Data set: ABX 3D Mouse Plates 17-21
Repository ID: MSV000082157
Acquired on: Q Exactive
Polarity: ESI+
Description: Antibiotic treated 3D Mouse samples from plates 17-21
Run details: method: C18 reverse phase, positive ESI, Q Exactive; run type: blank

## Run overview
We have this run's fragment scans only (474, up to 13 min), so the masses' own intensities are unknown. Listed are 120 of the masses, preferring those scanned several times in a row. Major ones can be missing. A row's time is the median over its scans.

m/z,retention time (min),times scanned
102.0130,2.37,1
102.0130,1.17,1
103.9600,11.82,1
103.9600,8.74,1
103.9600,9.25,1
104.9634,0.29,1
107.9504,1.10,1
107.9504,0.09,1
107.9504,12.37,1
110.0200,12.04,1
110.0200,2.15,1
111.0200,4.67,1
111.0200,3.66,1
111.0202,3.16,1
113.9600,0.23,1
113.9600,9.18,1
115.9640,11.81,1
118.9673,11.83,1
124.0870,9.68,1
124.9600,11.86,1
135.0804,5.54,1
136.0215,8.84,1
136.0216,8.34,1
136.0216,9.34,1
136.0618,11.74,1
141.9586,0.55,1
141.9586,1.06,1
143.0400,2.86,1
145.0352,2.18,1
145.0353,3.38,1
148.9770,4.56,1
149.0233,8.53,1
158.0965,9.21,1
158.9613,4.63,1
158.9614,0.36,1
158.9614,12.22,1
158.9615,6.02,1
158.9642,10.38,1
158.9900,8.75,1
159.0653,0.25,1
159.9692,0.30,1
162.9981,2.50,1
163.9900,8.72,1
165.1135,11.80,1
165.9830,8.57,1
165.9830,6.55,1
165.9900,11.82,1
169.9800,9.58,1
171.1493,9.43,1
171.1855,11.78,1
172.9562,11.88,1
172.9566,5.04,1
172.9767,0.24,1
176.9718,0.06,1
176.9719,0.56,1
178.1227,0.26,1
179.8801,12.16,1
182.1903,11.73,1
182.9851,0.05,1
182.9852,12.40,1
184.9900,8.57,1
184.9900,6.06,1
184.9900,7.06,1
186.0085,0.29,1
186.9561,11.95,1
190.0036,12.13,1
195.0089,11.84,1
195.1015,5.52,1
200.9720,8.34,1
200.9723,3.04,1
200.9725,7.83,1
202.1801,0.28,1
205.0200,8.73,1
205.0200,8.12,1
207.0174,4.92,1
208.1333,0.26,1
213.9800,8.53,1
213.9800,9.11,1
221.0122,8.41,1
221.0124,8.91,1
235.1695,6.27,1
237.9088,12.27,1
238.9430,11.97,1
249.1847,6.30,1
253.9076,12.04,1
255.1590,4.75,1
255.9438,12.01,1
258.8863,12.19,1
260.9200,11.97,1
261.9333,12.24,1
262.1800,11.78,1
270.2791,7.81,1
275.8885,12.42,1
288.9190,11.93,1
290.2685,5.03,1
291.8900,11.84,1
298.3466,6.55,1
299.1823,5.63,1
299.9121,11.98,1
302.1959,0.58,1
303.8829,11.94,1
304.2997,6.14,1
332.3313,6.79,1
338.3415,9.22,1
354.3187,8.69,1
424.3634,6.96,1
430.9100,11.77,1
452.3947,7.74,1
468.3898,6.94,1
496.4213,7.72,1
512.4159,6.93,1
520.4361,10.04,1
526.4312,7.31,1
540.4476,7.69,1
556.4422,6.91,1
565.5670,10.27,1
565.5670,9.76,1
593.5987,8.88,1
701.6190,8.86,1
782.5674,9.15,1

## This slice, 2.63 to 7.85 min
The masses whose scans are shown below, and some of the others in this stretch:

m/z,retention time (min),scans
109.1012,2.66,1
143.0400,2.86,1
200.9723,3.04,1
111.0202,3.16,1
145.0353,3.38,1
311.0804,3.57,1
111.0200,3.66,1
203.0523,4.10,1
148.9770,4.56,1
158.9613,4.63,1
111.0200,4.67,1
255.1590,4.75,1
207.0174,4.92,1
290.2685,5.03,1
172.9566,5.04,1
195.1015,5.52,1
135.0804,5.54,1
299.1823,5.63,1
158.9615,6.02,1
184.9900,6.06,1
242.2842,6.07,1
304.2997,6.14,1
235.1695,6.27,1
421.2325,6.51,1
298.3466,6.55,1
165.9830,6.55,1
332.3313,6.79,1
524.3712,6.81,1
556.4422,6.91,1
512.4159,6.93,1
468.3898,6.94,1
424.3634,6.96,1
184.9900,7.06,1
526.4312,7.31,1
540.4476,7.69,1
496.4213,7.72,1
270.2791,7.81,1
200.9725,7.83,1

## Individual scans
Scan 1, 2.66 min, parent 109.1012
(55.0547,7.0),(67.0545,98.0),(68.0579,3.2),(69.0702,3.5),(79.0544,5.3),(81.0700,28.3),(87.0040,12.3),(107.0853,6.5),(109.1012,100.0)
Composition C8H13+; not identified further. Confidence 1.00.
Peak formulas, by exact mass:
m/z 55.0547 C4H7+ loss of C4H6
m/z 67.0545 C5H7+ loss of C3H6
m/z 79.0544 C6H7+ loss of C2H6
m/z 81.0700 C6H9+ loss of C2H4
m/z 109.1012 C8H13+ precursor

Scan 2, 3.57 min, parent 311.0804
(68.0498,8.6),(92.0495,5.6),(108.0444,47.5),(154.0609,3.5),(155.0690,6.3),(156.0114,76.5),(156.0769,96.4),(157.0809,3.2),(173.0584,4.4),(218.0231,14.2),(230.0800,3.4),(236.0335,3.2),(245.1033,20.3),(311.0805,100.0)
[M+H]+ of Sulfadimethoxine (C12H14N4O4S); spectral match. COc1cc(NS(=O)(=O)c2ccc(N)cc2)nc(OC)n1 The isomer Sulfadoxine (COc1ncnc(NS(=O)(=O)c2ccc(N)cc2)c1OC) fits about as well.
Peak formulas, by exact mass:
m/z 92.0495 C6H6N+
m/z 108.0444 C6H6NO+
m/z 154.0609 C6H8N3O2+
m/z 156.0114 C6H6NO2S+
m/z 156.0769 C6H10N3O2+
m/z 218.0231 C6H8N3O4S+ loss of C6H7N
m/z 245.1033 C12H13N4O2+ loss of H2O2S
m/z 311.0805 C12H15N4O4S+ precursor

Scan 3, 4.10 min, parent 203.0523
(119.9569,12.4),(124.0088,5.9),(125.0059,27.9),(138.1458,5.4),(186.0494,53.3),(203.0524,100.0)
Best structure, with high confidence: Diphenylsulfoxide, [O-][S+](c1ccccc1)c1ccccc1 (C12H10OS, [M+H]+). Confidence 0.97.
Structure candidates for C12H10OS [M+H]+, most likely first:
Diphenylsulfoxide, [O-][S+](c1ccccc1)c1ccccc1, p=0.97
something else, p=0.03
Peak formulas, by exact mass:
m/z 125.0059 C6H5OS+ loss of C6H6
m/z 186.0494 C12H10S+•
m/z 203.0524 C12H11OS+ precursor

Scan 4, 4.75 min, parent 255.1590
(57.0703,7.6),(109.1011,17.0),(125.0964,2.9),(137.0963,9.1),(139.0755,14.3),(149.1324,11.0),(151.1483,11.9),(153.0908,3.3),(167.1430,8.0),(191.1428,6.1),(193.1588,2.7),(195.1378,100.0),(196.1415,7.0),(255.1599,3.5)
Likely formula C14H22O4 ([M+H]+, ion C14H23O4+). Confidence 0.90.
Peak formulas, by exact mass:
m/z 57.0703 C4H9+
m/z 109.1011 C8H13+
m/z 137.0963 C9H13O+
m/z 139.0755 C8H11O2+
m/z 149.1324 C11H17+
m/z 151.1483 C11H19+
m/z 167.1430 C11H19O+ loss of C3H4O3
m/z 191.1428 C13H19O+ loss of CH2O2 + H2O
m/z 195.1378 C12H19O2+ loss of C2H4O2
m/z 255.1599 C14H23O4+ precursor

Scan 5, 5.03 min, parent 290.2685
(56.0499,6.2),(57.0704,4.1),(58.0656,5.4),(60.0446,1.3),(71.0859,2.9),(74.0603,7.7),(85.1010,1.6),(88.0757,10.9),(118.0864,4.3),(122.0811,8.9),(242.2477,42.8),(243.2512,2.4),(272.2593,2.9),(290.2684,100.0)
Composition C16H36NO3+; not identified further. Confidence 0.99.
Peak formulas, by exact mass:
m/z 56.0499 C3H6N+
m/z 57.0704 C4H9+
m/z 58.0656 C3H8N+
m/z 71.0859 C5H11+
m/z 74.0603 C3H8NO+
m/z 88.0757 C4H10NO+
m/z 118.0864 C5H12NO2+
m/z 122.0811 C4H12NO3+
m/z 242.2477 C15H32NO+ loss of CH4O2
m/z 272.2593 C16H34NO2+ loss of H2O
m/z 290.2684 C16H36NO3+ precursor

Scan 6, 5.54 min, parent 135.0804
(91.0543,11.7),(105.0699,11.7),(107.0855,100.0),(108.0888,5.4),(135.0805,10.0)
Composition C9H11O+; not identified further. Confidence 1.00.
Peak formulas, by exact mass:
m/z 91.0543 C7H7+ loss of C2H4O
m/z 105.0699 C8H9+ loss of CH2O
m/z 107.0855 C8H11+ loss of CO
m/z 135.0805 C9H11O+ precursor

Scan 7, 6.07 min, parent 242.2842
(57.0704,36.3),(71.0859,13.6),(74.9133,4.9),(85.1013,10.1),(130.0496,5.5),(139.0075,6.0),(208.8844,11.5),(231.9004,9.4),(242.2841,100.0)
Composition C16H36N+; not identified further. Confidence 1.00. Likely class: Organonitrogen compounds.
Peak formulas, by exact mass:
m/z 57.0704 C4H9+
m/z 71.0859 C5H11+
m/z 85.1013 C6H13+
m/z 242.2841 C16H36N+ precursor

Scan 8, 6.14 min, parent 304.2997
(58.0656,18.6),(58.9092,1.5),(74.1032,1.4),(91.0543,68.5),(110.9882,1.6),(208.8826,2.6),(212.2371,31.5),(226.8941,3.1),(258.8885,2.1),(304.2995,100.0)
Benzododecinium, CCCCCCCCCCCC[N+](C)(C)Cc1ccccc1 or a close isomer (C21H38N, [M]+). Confidence 0.96.
Peak formulas, by exact mass:
m/z 58.0656 C3H8N+
m/z 91.0543 C7H7+
m/z 212.2371 C14H30N+ loss of C7H8
m/z 304.2995 C21H38N+ precursor

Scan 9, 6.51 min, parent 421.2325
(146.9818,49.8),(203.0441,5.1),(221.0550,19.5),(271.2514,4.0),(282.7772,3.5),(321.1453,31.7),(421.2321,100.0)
Likely formula C18H39O7P ([M+Na]+, ion C18H39NaO7P+). Confidence 1.00.
Structure candidates for C18H39O7P [M+Na]+, most likely first:
Tri(butoxyethyl)phosphate, CCCCOCCOP(=O)(OCCOCCCC)OCCOCCCC, p=0.17
something else, p=0.83
Peak formulas, by exact mass:
m/z 146.9818 C2H5NaO4P+
m/z 203.0441 C6H13NaO4P+
m/z 221.0550 C6H15NaO5P+
m/z 321.1453 C12H27NaO6P+
m/z 421.2321 C18H39NaO7P+ precursor

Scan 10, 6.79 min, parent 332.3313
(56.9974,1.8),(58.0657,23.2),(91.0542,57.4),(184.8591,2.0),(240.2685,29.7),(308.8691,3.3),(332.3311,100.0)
Composition C23H42N+; not identified further. Confidence 1.00.
Peak formulas, by exact mass:
m/z 58.0657 C3H8N+
m/z 91.0542 C7H7+
m/z 240.2685 C16H34N+ loss of C7H8
m/z 332.3311 C23H42N+ precursor

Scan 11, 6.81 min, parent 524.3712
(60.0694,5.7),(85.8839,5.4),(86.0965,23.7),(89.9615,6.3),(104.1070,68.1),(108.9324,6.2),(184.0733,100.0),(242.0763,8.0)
[M+H]+ of LPC 18:0, C26H54NO7P (rule-based lipid annotation). Branching and the place of the chain on the backbone are not determined.
Peak formulas, by exact mass:
m/z 86.0965 C5H12N+
m/z 104.1070 C5H14NO+
m/z 184.0733 C5H15NO4P+

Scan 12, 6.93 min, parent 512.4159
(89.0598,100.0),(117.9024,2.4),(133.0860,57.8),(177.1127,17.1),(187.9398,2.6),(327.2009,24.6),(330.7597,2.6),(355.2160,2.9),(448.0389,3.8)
Likely formula C26H54O8 ([M+NH4]+, ion C26H58NO8+). Confidence 0.96.
Peak formulas, by exact mass:
m/z 89.0598 C4H9O2+
m/z 133.0860 C6H13O3+
m/z 177.1127 C8H17O4+
m/z 327.2009 C14H31O8+

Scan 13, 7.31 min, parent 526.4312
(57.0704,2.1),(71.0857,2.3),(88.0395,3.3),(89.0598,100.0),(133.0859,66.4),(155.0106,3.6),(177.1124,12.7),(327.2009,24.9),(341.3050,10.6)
Likely formula C27H56O8 ([M+NH4]+, ion C27H60NO8+). Confidence 0.97.
Structure candidates for C27H56O8 [M+NH4]+, most likely first:
CCCCCCCCCCCCCOCCOCCOCCOCCOCCOCCOCCO, p=0.19
CCCCCCCCCCCC(C)OCCOCCOCCOCCOCCOCCOCCO (in silico), p=0.10
something else, p=0.71
Peak formulas, by exact mass:
m/z 327.2009 C14H31O8+

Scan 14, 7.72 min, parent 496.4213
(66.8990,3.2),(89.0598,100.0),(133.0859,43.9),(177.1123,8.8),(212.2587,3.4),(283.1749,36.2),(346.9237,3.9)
Likely formula C26H54O7 ([M+NH4]+, ion C26H58NO7+). Confidence 0.91.
Peak formulas, by exact mass:
m/z 283.1749 C12H27O7+

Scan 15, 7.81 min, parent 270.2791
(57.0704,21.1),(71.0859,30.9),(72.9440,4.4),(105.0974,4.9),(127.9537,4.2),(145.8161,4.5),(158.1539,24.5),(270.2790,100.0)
Likely formula C17H35NO ([M+H]+, ion C17H36NO+). Confidence 0.96.
Structure candidates for C17H35NO [M+H]+, most likely first:
N,N-bis(2-ethylhexyl)formamide, CCCCC(CC)CN(C=O)CC(CC)CCCC, p=0.28
N,N-dioctylformamide, CCCCCCCCN(C=O)CCCCCCCC, p=0.06
N-octylnonanamide, CCCCCCCCNC(=O)CCCCCCCC, p=0.04
something else, p=0.62
Peak formulas, by exact mass:
m/z 57.0704 C4H9+
m/z 71.0859 C5H11+
m/z 158.1539 C9H20NO+
m/z 270.2790 C17H36NO+ precursor

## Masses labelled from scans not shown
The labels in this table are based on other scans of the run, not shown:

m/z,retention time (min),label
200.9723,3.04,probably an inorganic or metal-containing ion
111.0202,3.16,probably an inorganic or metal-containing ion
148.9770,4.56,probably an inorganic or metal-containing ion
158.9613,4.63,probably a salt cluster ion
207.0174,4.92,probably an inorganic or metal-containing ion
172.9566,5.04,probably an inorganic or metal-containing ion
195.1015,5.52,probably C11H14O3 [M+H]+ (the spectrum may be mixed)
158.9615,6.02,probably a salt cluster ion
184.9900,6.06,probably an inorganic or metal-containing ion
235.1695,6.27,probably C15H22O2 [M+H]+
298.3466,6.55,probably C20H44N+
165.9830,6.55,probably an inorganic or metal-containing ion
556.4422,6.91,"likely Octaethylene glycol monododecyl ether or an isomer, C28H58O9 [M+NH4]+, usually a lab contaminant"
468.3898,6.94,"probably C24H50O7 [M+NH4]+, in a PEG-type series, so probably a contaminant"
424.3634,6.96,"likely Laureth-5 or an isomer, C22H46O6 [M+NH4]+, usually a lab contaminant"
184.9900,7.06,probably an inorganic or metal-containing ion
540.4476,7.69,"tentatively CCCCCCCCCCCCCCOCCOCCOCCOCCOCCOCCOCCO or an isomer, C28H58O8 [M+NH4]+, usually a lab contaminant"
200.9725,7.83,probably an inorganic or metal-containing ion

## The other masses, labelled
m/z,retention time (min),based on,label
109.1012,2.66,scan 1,C8H13+
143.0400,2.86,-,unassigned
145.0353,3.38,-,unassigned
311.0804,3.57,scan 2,"putatively Sulfadimethoxine or an isomer, C12H14N4O4S [M+H]+, often an added standard"
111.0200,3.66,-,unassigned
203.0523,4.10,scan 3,"Diphenylsulfoxide, C12H10OS [M+H]+, usually a lab contaminant"
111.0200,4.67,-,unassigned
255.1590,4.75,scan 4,probably C14H22O4 [M+H]+
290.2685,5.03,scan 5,C16H36NO3+
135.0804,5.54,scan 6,C9H11O+
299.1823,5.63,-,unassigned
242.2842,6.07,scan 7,C16H36N+
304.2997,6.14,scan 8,"Benzododecinium or an isomer, C21H38N [M]+, usually a lab contaminant"
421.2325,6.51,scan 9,probably C18H39O7P [M+Na]+
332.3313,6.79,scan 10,C23H42N+
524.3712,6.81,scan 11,"LPC 18:0, C26H54NO7P [M+H]+"
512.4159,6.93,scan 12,"probably C26H54O8 [M+NH4]+, in a PEG-type series, so probably a contaminant"
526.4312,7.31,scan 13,probably C27H56O8 [M+NH4]+
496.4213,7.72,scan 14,probably C26H54O7 [M+NH4]+
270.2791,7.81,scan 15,probably C17H35NO [M+H]+